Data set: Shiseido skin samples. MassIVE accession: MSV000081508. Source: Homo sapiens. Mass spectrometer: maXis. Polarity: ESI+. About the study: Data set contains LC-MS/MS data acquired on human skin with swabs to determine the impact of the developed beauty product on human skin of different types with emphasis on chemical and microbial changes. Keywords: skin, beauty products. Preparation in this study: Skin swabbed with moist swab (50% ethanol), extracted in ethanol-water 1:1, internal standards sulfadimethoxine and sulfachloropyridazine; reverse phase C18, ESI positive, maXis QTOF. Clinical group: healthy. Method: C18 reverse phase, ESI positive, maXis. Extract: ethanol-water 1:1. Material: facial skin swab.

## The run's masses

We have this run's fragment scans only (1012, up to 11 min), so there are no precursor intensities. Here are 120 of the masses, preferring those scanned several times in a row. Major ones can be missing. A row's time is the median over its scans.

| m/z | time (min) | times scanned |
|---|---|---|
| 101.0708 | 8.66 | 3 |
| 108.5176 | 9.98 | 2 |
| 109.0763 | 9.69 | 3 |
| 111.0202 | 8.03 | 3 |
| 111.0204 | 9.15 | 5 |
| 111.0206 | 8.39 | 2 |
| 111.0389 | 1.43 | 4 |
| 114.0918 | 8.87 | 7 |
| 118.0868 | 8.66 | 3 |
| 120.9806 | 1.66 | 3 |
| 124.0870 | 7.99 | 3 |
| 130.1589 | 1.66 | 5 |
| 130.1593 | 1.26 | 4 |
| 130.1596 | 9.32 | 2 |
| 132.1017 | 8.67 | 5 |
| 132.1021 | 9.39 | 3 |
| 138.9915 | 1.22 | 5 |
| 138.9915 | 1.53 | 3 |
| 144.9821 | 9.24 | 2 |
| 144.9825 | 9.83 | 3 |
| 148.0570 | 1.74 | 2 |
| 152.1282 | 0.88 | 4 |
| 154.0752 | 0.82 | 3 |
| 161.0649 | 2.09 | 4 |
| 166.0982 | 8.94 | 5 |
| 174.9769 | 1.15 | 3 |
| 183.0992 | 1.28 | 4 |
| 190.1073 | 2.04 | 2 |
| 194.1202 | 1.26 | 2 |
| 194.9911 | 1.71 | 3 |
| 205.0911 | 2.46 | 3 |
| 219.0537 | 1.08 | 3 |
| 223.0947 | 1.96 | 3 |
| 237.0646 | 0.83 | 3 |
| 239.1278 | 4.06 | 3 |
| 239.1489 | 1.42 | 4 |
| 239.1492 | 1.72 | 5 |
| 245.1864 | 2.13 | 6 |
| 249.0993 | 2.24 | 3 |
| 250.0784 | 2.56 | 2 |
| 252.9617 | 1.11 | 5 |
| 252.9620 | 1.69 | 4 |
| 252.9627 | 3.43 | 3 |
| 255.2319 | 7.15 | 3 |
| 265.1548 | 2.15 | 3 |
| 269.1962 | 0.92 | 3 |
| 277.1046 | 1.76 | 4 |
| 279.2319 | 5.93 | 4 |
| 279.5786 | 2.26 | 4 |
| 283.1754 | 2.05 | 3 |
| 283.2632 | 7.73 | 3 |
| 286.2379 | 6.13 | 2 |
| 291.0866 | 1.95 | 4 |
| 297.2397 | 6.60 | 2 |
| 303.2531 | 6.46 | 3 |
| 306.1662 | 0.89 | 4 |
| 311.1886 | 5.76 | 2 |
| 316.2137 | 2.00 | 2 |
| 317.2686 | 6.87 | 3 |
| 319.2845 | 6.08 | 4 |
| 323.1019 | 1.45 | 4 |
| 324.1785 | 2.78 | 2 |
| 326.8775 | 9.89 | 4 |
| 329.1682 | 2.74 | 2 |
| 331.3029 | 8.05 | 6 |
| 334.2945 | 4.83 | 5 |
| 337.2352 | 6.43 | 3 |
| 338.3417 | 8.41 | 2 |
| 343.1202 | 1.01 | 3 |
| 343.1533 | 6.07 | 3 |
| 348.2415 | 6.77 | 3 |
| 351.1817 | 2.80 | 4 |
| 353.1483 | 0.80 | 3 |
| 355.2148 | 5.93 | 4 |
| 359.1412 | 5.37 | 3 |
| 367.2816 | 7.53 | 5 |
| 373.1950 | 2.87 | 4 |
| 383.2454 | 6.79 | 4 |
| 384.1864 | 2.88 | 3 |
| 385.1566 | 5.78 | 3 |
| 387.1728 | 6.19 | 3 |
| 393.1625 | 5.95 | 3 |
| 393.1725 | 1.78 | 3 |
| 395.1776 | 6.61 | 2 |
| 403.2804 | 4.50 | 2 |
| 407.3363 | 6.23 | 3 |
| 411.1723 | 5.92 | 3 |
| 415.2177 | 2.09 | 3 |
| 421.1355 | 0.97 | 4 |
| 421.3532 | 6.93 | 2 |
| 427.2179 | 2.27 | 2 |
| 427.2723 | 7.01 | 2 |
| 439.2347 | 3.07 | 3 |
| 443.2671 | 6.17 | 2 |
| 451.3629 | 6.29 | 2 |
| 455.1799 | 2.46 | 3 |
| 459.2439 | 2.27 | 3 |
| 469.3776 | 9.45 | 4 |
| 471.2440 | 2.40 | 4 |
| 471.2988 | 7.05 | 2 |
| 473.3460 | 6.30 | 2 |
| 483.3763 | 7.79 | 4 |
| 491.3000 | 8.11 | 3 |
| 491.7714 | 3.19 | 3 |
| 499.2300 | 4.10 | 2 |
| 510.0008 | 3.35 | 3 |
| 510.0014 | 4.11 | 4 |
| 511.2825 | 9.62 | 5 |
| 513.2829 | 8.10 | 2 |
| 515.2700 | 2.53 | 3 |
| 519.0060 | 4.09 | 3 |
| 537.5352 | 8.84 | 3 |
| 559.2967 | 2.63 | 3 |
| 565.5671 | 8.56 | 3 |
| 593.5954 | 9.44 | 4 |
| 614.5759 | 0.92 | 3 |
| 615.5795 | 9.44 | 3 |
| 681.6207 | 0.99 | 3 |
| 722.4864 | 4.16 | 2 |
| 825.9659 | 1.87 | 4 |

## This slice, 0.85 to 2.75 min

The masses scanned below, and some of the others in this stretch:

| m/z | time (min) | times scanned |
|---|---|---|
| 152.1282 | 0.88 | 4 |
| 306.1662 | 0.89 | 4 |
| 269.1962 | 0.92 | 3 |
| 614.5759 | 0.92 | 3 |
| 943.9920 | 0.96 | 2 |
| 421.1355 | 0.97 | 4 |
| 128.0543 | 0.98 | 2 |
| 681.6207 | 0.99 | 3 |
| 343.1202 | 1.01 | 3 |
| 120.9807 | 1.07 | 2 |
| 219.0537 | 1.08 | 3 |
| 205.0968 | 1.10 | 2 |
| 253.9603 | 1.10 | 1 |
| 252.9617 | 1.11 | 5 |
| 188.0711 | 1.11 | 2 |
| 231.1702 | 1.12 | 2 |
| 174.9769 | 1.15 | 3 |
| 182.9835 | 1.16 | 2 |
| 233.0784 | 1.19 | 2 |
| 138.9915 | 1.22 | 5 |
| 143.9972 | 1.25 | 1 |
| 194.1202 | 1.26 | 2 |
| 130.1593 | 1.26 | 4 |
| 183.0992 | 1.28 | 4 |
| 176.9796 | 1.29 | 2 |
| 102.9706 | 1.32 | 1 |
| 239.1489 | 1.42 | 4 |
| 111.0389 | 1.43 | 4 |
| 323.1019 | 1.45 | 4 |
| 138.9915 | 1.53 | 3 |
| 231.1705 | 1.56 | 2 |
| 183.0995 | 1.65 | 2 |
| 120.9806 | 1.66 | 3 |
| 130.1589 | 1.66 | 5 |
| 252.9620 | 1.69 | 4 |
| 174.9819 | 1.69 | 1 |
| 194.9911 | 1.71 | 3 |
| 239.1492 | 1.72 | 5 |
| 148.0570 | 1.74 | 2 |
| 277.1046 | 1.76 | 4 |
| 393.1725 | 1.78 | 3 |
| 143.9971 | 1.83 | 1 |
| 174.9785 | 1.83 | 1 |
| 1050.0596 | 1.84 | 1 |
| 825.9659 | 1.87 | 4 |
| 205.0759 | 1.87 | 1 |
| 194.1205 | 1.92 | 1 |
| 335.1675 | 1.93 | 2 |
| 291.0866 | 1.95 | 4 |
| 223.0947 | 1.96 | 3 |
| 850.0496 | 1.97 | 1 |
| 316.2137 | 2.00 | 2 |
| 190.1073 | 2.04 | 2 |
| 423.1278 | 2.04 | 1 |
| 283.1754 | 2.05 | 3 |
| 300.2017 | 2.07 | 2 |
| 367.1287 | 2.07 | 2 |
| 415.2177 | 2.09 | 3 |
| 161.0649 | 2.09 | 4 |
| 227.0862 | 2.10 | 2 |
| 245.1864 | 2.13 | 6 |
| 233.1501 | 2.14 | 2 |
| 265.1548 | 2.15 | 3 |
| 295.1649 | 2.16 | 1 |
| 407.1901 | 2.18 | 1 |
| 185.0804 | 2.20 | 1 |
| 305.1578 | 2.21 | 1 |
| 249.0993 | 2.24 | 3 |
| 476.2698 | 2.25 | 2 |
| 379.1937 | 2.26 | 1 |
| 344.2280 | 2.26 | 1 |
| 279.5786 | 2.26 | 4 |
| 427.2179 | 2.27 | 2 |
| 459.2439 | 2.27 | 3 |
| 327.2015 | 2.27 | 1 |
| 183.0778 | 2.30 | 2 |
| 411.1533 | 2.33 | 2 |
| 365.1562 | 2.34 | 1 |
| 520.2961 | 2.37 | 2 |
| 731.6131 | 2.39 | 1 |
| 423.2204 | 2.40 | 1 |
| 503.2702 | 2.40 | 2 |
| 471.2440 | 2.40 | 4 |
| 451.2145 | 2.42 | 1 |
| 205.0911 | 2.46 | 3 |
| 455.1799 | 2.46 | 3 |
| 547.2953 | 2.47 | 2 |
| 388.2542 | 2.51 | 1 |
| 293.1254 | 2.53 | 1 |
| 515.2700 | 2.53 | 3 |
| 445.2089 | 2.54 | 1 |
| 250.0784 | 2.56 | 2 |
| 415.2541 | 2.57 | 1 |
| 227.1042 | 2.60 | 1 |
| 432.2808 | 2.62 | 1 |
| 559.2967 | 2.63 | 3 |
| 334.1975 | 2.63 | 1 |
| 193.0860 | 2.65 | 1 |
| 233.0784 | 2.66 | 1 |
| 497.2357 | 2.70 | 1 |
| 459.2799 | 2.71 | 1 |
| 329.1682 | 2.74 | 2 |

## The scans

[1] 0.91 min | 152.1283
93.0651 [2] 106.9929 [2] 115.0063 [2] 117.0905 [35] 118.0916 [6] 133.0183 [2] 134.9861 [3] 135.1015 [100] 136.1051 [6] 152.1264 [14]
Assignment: Ion C6H18NO3+, likely [M+NH4]+ of C6H14O3; structure open.
Assigned peaks: 117.0905: C6H13O2+ loss of H2O + NH3 | 135.1015: C6H15O3+ loss of NH3 | 152.1264: precursor
Chance of each structure for C6H14O3 [M+NH4]+: 1,1'-oxydi-2-propanol, CC(O)COCC(C)O, p=0.14 | 2-(2-Ethoxyethoxy)ethanol, CCOCCOCCO, p=0.11 | none of these, p=0.75

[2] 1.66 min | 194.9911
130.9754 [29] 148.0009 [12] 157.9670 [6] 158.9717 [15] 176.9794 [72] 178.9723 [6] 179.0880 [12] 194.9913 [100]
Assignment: Ion C6H4NaO6+, likely [M+Na]+ of C6H4O6; structure open. A better scan would help confirm this.
Chance of each structure for C6H4O6 [M+Na]+: Tetrahydroxyquinone, O=C1C(O)=C(O)C(=O)C(O)=C1O, p=0.07 | 4-hydroxyfuran-2,3-dicarboxylic acid, O=C(O)c1occ(O)c1C(=O)O, p=0.03 | none of these, p=0.90

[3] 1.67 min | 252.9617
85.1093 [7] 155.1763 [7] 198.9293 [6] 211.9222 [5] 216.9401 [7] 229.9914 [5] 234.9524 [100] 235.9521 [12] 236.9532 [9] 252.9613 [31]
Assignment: Likely inorganic or metal-containing ion.

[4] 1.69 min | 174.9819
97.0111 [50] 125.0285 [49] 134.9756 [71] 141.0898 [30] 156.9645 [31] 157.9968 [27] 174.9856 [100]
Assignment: Likely inorganic or metal-containing ion. A better scan would help confirm this.

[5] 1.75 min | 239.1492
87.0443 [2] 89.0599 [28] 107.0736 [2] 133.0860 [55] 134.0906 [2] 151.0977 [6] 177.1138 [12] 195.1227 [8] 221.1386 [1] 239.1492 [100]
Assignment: [M+H]+ of C10H22O6: pentaethylene glycol, OCCOCCOCCOCCOCCO.
Assigned peaks: 89.0599: C4H9O2+ (*CCOCCO) | 133.0860: C6H13O3+ (*CCOCCOCCO) | 151.0977: C6H15O4+ (*OCCOCCOCCO) | 177.1138: C8H17O4+ (*CCOCCOCCOCCO) | 195.1227: C8H19O5+ loss of C2H4O | 239.1492: precursor
Chance of each structure for C10H22O6 [M+H]+: pentaethylene glycol, OCCOCCOCCOCCOCCO, p=0.93 | none of these, p=0.07

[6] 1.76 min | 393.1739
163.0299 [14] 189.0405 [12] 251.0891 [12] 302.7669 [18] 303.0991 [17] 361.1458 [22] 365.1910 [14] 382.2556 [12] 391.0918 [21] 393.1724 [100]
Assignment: Precursor loses CH4O to 361.1458. Formula: undetermined. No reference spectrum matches.

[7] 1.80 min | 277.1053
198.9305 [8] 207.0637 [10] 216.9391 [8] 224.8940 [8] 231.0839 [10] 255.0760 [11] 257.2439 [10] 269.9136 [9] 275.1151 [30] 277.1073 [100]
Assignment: Appears at about the same time as scan 5, and the two masses fit one molecule, C10H22O6, as [M+H]+ there and [M+K]+ here. So this ion is probably C10H22KO6+.

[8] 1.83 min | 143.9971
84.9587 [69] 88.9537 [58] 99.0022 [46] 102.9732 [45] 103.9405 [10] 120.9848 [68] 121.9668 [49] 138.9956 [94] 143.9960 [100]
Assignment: Likely inorganic or metal-containing ion.

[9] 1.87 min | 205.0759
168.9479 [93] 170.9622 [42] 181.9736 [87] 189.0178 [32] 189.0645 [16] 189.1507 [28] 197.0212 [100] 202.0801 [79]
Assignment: Likely metal adduct ion. A better scan would help confirm this.

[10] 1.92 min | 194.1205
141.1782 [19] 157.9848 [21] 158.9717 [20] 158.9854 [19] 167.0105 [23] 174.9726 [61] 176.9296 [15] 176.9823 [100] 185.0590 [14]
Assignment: Likely inorganic or metal-containing ion.

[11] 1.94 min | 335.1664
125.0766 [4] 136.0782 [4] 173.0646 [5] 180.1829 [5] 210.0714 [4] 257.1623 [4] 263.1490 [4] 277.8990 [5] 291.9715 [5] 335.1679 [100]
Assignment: The ion is C13H28NaO8+. Another ion of the same compound would help confirm this.

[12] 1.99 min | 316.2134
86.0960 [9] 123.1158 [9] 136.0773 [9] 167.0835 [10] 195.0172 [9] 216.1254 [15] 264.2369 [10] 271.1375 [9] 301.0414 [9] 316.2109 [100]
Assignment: Ion formula probably C16H30NO5+. A better scan would help confirm this.

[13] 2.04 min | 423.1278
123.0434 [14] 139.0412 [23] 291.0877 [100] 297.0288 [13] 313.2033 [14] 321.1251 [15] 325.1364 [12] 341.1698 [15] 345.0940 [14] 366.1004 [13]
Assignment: Tentatively Oc1ccc(C2Oc3cc(OC4OCC(O)C(O)C4O)cc(O)c3CC2O)cc1O or a related isomer (C20H22O10, [M+H]+). Much of the strong signal is not assigned to this ion.

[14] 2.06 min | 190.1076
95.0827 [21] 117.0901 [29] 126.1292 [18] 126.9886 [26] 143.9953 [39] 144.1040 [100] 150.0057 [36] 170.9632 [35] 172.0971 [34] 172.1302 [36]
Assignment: Ion formula probably C8H16NO4+. Much of the strong signal is not assigned to this ion.

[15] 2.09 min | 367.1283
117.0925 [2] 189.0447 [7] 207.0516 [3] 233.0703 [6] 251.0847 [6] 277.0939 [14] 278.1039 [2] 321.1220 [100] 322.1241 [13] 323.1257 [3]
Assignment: Precursor loses CH2O2 to 321.1220. Tentative formulas, best first: C20H19N2O5+ 0.80. If right, neutral C20H18N2O5, [M+H]+. Assuming C20H19N2O5+: fragments: 321.1220 C19H17N2O3+, 251.0847 C15H11N2O2+, 233.0703 C15H9N2O+. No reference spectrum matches.

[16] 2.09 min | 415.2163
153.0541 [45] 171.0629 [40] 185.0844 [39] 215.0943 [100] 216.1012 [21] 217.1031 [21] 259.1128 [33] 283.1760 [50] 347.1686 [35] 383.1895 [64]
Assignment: Precursor loses CH4O to 383.1895, C5H8O4 to 283.1760. Formula: undetermined. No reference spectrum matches.

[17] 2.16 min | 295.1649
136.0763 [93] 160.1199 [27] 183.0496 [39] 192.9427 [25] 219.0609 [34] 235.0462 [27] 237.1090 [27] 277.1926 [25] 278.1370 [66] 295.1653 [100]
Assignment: Ion formula probably C15H23N2O4+. A better scan would help confirm this.

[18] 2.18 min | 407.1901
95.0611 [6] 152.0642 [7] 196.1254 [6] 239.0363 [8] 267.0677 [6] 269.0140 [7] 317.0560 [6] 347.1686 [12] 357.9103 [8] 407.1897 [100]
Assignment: Precursor loses C2H4O2 to 347.1686. Small ions: 95.0611 C5H7N2+. Formula: undetermined. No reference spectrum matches.

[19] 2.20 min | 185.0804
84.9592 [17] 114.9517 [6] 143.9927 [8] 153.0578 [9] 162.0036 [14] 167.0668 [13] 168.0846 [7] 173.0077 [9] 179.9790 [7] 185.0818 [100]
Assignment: Ion formula probably C9H13O4+. A better scan would help confirm this.

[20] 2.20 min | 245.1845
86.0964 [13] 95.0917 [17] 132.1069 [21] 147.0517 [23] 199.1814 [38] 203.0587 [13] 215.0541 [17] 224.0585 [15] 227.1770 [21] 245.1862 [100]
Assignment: The ion is C12H25N2O3+. A better scan would help confirm this.

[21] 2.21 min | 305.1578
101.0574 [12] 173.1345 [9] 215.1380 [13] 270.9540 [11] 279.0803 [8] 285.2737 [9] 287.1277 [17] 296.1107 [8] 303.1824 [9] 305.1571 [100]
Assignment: Ion formula probably C12H26NaO7+. Another ion of the same compound would help confirm this.

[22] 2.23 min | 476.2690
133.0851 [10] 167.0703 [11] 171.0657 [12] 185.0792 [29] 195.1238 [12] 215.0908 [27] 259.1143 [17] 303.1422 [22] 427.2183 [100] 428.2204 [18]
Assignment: Tentative formulas, best first: C23H42NO7S+ 0.19. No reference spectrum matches.

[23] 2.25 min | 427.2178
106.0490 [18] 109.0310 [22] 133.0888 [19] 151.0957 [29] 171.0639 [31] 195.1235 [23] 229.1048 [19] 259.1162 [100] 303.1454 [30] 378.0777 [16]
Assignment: Small ions: 106.0490 C3H8NO3+. Formula: undetermined. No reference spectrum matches.

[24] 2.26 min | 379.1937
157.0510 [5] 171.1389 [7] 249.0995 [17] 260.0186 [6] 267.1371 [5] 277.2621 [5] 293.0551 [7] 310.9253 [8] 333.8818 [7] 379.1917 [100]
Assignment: Ion formula probably C15H32NaO9+. Another ion of the same compound would help confirm this.

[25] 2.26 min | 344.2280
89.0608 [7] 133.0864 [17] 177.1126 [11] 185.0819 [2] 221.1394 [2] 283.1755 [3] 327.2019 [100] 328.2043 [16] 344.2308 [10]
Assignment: [M+NH4]+ of C14H30O8: heptaethylene glycol, OCCOCCOCCOCCOCCOCCOCCO. Class: Organooxygen compounds.
Assigned peaks: 89.0608: C4H9O2+ (*CCOCCO) | 133.0864: C6H13O3+ (*CCOCCOCCO) | 177.1126: C8H17O4+ (*CCOCCOCCOCCO) | 327.2019: C14H31O8+ loss of NH3 | 344.2308: precursor
Chance of each structure for C14H30O8 [M+NH4]+: heptaethylene glycol, OCCOCCOCCOCCOCCOCCOCCO, p=0.97 | none of these, p=0.03

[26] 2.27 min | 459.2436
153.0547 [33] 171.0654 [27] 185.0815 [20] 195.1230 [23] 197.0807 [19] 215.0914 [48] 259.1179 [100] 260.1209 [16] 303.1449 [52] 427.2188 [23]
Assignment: Precursor loses CH4O to 427.2188. Formula: undetermined. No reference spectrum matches.

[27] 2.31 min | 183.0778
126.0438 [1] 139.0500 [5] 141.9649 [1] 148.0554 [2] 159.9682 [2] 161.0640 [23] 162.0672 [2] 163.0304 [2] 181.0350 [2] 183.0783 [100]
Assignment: Likely inorganic or metal-containing ion. A better scan would help confirm this.

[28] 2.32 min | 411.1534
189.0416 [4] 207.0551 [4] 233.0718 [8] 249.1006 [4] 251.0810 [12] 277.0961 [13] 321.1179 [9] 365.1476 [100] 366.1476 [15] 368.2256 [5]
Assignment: Precursor loses CH2O2 to 365.1476. Tentative formulas, best first: C22H23N2O6+ 0.42. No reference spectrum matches.

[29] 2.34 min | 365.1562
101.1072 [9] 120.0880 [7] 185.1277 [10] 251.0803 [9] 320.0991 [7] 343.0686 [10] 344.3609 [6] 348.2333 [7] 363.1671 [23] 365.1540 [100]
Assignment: Elutes with scan 25, and together they fit one molecule, C14H30O8, as [M+NH4]+ there and [M+K]+ here. From this scan alone: Precursor loses C2H7N to 320.0991. Small ions: 101.1072 C5H13N2+. Formula: undetermined. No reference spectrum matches.

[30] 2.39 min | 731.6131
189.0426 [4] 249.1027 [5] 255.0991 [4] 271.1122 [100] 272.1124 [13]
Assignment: Tentative formulas, best first: C41H83N2O8+ 0.09. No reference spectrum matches.

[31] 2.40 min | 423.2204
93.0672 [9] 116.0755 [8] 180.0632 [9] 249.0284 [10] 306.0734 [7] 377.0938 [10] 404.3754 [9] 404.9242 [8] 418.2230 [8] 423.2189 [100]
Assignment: Ion formula probably C17H36NaO10+. Another ion of the same compound would help confirm this.

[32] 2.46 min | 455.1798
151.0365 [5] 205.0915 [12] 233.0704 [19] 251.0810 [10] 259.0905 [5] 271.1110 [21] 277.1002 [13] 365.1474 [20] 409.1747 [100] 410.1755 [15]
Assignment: Precursor loses CH2O2 to 409.1747. Tentative formulas, best first: C24H27N2O7+ 0.48. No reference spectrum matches.

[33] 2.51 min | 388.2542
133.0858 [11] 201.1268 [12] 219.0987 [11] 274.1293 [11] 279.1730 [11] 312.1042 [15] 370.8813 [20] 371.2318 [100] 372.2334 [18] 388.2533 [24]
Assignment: Likely Octaethylene glycol, OCCOCCOCCOCCOCCOCCOCCOCCO (C16H34O9, [M+NH4]+). A better scan would help confirm this.
Assigned peaks: 133.0858: C6H13O3+ (*CCOCCOCCO) | 201.1268: C14H17O+ | 371.2318: C16H35O9+ loss of NH3 | 388.2533: precursor
Chance of each structure for C16H34O9 [M+NH4]+: Octaethylene glycol, OCCOCCOCCOCCOCCOCCOCCOCCO, p=0.82 | none of these, p=0.18

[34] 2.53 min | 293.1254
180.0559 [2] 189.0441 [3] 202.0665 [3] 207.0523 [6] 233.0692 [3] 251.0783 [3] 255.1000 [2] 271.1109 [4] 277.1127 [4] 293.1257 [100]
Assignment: Precursor loses C3H6 to 251.0783. Formula: undetermined. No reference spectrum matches.

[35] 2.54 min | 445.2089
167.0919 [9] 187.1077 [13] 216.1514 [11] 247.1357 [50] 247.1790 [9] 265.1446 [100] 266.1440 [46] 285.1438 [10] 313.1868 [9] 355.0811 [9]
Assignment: Ion C21H33O10+, likely [M+H]+ of C21H32O10; structure open.
Assigned peaks: 167.0919: C6H15O5+ | 247.1357: C15H19O3+ | 265.1446: C15H21O4+ | 313.1868: C13H29O8+
Chance of each structure for C21H32O10 [M+H]+: dihydrophaseic acid 4-O-glucoside, CC(C=CC1(O)C2(C)COC1(C)CC(OC1OC(CO)C(O)C(O)C1O)C2)=CC(=O)O, p=0.22 | none of these, p=0.78

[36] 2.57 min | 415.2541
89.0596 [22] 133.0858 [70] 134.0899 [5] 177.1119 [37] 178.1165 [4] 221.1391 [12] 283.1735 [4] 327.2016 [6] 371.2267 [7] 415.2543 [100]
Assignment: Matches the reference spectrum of Nonaethylene glycol. Formula C18H38O10, ion [M+H]+, structure OCCOCCOCCOCCOCCOCCOCCOCCOCCO.
Assigned peaks: 89.0596: C4H9O2+ (*CCOCCO) | 133.0858: C6H13O3+ (*CCOCCOCCO) | 177.1119: C8H17O4+ (*CCOCCOCCOCCO) | 221.1391: C10H21O5+ (*CCOCCOCCOCCOCCO) | 283.1735: C12H27O7+ (*OCCOCCOCCOCCOCCOCCO) | 327.2016: C14H31O8+ (*OCCOCCOCCOCCOCCOCCOCCO) | 371.2267: C16H35O9+ loss of C2H4O | 415.2543: precursor

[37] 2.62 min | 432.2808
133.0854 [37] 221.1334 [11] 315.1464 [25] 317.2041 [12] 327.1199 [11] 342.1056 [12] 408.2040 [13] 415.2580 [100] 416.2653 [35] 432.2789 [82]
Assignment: Elutes with scan 36, and the two masses fit one molecule, C18H38O10, as [M+H]+ there and [M+NH4]+ here. Likely Nonaethylene glycol, OCCOCCOCCOCCOCCOCCOCCOCCOCCO (C18H38O10, [M+NH4]+). A better scan would help confirm this.
Assigned peaks: 133.0854: C6H13O3+ (*CCOCCOCCO) | 221.1334: C17H17+ | 415.2580: C18H39O10+ loss of NH3 | 432.2789: precursor
Chance of each structure for C18H38O10 [M+NH4]+: Nonaethylene glycol, OCCOCCOCCOCCOCCOCCOCCOCCOCCO, p=0.81 | none of these, p=0.19

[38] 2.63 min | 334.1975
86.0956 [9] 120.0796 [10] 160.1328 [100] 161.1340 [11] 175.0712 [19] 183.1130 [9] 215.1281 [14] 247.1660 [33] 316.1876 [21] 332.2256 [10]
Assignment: Ion formula probably C19H28NO4+. A better scan would help confirm this.
Assigned peaks: 86.0956: C5H12N+ | 120.0796: C8H10N+ | 160.1328: C8H18NO2+ | 215.1281: C11H19O4+ | 316.1876: C19H26NO3+ loss of H2O

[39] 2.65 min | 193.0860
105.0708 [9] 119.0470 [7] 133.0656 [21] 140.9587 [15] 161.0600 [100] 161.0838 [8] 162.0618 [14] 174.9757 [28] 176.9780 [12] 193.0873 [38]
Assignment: Ion C11H13O3+, likely [M+H]+ of C11H12O3; structure open.
Assigned peaks: 105.0708: C8H9+ loss of C3H4O3 | 133.0656: C9H9O+ loss of C2H4O2 | 161.0600: C10H9O2+ loss of CH4O | 193.0873: precursor
Chance of each structure for C11H12O3 [M+H]+: methyl 4-methoxycinnamate, COC(=O)C=Cc1ccc(OC)cc1, p=0.36 | none of these, p=0.64

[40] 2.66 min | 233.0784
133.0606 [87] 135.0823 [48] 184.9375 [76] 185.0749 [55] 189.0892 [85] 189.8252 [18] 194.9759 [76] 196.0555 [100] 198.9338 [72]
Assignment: Precursor loses CO2 to 189.0892, CH4S to 185.0749. Formula: undetermined. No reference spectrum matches.

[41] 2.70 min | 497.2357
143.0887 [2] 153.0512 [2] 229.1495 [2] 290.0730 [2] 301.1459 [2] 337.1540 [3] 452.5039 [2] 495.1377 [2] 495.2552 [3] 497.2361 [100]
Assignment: Ion formula probably C20H42KO11+. Another ion of the same compound would help confirm this.

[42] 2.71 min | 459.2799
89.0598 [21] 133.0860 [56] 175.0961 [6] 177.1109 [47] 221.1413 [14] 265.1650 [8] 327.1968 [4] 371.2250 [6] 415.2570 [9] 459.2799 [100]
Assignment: [M+H]+ of C20H42O11. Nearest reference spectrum decaethylene glycol, C(COCCOCCO)OCCOCCOCCOCCOCCOCCOCCO; the fit is partial, so an isomer is as likely.
Assigned peaks: 89.0598: C4H9O2+ | 133.0860: C6H13O3+ | 175.0961: C8H15O4+ | 177.1109: C8H17O4+ | 265.1650: C12H25O6+ | 371.2250: C16H35O9+ loss of C4H8O2 | 415.2570: C18H39O10+ loss of C2H4O | 459.2799: precursor

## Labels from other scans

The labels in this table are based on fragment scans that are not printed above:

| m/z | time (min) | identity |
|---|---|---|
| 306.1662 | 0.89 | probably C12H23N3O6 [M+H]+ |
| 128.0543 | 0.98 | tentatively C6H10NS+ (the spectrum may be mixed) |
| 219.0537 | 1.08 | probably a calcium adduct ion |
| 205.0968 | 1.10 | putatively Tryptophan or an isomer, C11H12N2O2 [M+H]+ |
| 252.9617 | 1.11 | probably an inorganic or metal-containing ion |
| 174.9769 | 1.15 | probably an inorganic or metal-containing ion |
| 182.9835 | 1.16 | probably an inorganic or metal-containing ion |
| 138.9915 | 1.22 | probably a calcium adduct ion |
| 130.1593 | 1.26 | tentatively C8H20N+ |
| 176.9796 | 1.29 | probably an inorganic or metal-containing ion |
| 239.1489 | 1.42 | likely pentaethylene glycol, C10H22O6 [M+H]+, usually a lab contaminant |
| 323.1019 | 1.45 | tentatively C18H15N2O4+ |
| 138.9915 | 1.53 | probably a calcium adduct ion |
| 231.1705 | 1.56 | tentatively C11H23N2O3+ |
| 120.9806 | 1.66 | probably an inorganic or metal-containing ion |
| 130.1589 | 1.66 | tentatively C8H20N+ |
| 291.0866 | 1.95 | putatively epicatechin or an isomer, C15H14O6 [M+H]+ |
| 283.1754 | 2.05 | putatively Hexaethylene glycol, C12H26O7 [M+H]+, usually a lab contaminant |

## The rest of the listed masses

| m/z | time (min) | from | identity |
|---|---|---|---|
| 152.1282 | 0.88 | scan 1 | probably C6H14O3 [M+NH4]+ |
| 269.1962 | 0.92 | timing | probably [2M+H]+ of the molecule that gives 152.1282 (C6H14O3) |
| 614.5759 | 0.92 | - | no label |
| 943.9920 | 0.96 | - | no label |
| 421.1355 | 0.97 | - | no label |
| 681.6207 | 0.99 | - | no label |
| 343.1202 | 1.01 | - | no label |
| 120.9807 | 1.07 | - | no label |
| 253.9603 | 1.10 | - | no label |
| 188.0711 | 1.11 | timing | probably [M+H-NH3]+ of the molecule that gives 205.0968 (putatively Tryptophan or an isomer) |
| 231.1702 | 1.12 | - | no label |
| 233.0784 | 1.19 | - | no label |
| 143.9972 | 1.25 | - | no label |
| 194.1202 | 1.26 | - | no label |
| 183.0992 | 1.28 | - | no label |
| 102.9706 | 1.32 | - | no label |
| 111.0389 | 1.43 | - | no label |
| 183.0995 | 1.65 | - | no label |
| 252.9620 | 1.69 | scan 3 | probably an inorganic or metal-containing ion |
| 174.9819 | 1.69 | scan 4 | probably an inorganic or metal-containing ion |
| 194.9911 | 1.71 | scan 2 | probably C6H4O6 [M+Na]+ |
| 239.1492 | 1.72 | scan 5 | pentaethylene glycol, C10H22O6 [M+H]+, usually a lab contaminant |
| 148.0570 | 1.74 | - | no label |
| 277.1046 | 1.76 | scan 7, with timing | probably [M+K]+ of the molecule that gives 239.1492 (pentaethylene glycol), usually a lab contaminant |
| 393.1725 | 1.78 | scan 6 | no label |
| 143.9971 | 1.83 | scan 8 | probably an inorganic or metal-containing ion |
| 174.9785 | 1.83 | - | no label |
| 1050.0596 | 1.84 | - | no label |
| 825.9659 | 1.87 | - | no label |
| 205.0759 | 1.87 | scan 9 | probably a metal adduct ion |
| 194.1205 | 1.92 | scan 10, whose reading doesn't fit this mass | no label |
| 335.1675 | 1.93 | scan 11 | probably C13H28NaO8+ |
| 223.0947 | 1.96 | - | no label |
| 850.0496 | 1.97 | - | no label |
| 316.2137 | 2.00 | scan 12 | tentatively C16H30NO5+ |
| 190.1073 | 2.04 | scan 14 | tentatively C8H16NO4+ (the spectrum may be mixed) |
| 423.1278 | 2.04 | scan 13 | tentatively Oc1ccc(C2Oc3cc(OC4OCC(O)C(O)C4O)cc(O)c3CC2O)cc1O or an isomer, C20H22O10 [M+H]+ (the spectrum may be mixed) |
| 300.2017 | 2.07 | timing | probably [M+NH4]+ of the molecule that gives 283.1754 (putatively Hexaethylene glycol), usually a lab contaminant |
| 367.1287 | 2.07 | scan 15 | no label |
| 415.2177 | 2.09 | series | likely an ethoxylated polymer, one of a series with steps of C2H4O |
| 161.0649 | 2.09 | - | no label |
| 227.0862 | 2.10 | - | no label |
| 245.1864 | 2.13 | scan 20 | probably C12H25N2O3+ |
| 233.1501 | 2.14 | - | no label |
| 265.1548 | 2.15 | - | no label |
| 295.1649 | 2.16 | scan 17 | tentatively C15H23N2O4+ |
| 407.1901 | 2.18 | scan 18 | no label |
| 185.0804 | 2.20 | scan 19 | tentatively C9H13O4+ |
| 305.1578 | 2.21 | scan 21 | tentatively C12H26NaO7+ |
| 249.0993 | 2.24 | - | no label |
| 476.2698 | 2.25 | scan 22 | no label |
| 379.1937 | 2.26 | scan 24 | tentatively C15H32NaO9+ |
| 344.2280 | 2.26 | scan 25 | heptaethylene glycol, C14H30O8 [M+NH4]+, usually a lab contaminant |
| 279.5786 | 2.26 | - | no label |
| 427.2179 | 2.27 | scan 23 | no label |
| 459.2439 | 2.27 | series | likely an ethoxylated polymer, one of a series with steps of C2H4O |
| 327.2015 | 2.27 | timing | probably [M+H]+ of the molecule that gives 344.2280 (heptaethylene glycol), usually a lab contaminant |
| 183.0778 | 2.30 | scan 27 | probably an inorganic or metal-containing ion |
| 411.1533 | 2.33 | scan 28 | no label |
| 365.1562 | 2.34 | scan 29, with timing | probably [M+K]+ of the molecule that gives 344.2280 (heptaethylene glycol), usually a lab contaminant |
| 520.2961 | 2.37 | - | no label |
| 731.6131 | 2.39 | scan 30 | no label |
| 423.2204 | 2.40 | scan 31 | tentatively C17H36NaO10+ |
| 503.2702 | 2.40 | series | likely an ethoxylated polymer, one of a series with steps of C2H4O |
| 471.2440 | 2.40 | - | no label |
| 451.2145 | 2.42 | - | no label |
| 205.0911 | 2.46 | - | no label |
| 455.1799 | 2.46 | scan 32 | no label |
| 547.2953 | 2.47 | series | likely an ethoxylated polymer, one of a series with steps of C2H4O |
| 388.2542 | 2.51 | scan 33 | likely Octaethylene glycol, C16H34O9 [M+NH4]+, usually a lab contaminant |
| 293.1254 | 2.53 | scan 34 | no label |
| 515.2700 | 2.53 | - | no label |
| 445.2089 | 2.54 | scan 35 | probably C21H32O10 [M+H]+ |
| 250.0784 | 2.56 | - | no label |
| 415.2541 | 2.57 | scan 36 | putatively Nonaethylene glycol, C18H38O10 [M+H]+, usually a lab contaminant |
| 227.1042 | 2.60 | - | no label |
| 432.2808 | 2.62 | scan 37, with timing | probably [M+NH4]+ of the molecule that gives 415.2541 (putatively Nonaethylene glycol), usually a lab contaminant |
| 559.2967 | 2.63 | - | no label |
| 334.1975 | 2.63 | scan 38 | tentatively C19H28NO4+ |
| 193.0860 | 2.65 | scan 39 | probably C11H12O3 [M+H]+ |
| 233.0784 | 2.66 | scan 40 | no label |
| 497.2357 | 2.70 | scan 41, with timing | probably [M+K]+ of the molecule that gives 459.2799 (tentatively decaethylene glycol or an isomer), usually a lab contaminant |
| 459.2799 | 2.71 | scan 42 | tentatively decaethylene glycol or an isomer, C20H42O11 [M+H]+, usually a lab contaminant |
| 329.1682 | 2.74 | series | likely an ethoxylated polymer, one of a series with steps of C2H4O |

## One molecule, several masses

- At 0.88 min, 2 masses probably come from one molecule, C6H14O3: 152.1282 [M+NH4]+ and 269.1962 [2M+H]+.
- At 1.10 min, 2 masses probably come from one molecule, putatively Tryptophan or an isomer (C11H12N2O2): 205.0968 [M+H]+ and 188.0711 [M+H-NH3]+.
- At 1.72 min, 2 masses probably come from one molecule, pentaethylene glycol (C10H22O6), usually a lab contaminant: 239.1492 [M+H]+ and 277.1046 [M+K]+.
- At 2.05 min, 2 masses probably come from one molecule, putatively Hexaethylene glycol (C12H26O7), usually a lab contaminant: 283.1754 [M+H]+ and 300.2017 [M+NH4]+.
- At 2.26 min, 3 masses probably come from one molecule, heptaethylene glycol (C14H30O8), usually a lab contaminant: 344.2280 [M+NH4]+, 327.2015 [M+H]+ and 365.1562 [M+K]+.
- At 2.57 min, 2 masses probably come from one molecule, putatively Nonaethylene glycol (C18H38O10), usually a lab contaminant: 415.2541 [M+H]+ and 432.2808 [M+NH4]+.
- At 2.71 min, 2 masses probably come from one molecule, tentatively decaethylene glycol or an isomer (C20H42O11), usually a lab contaminant: 459.2799 [M+H]+ and 497.2357 [M+K]+.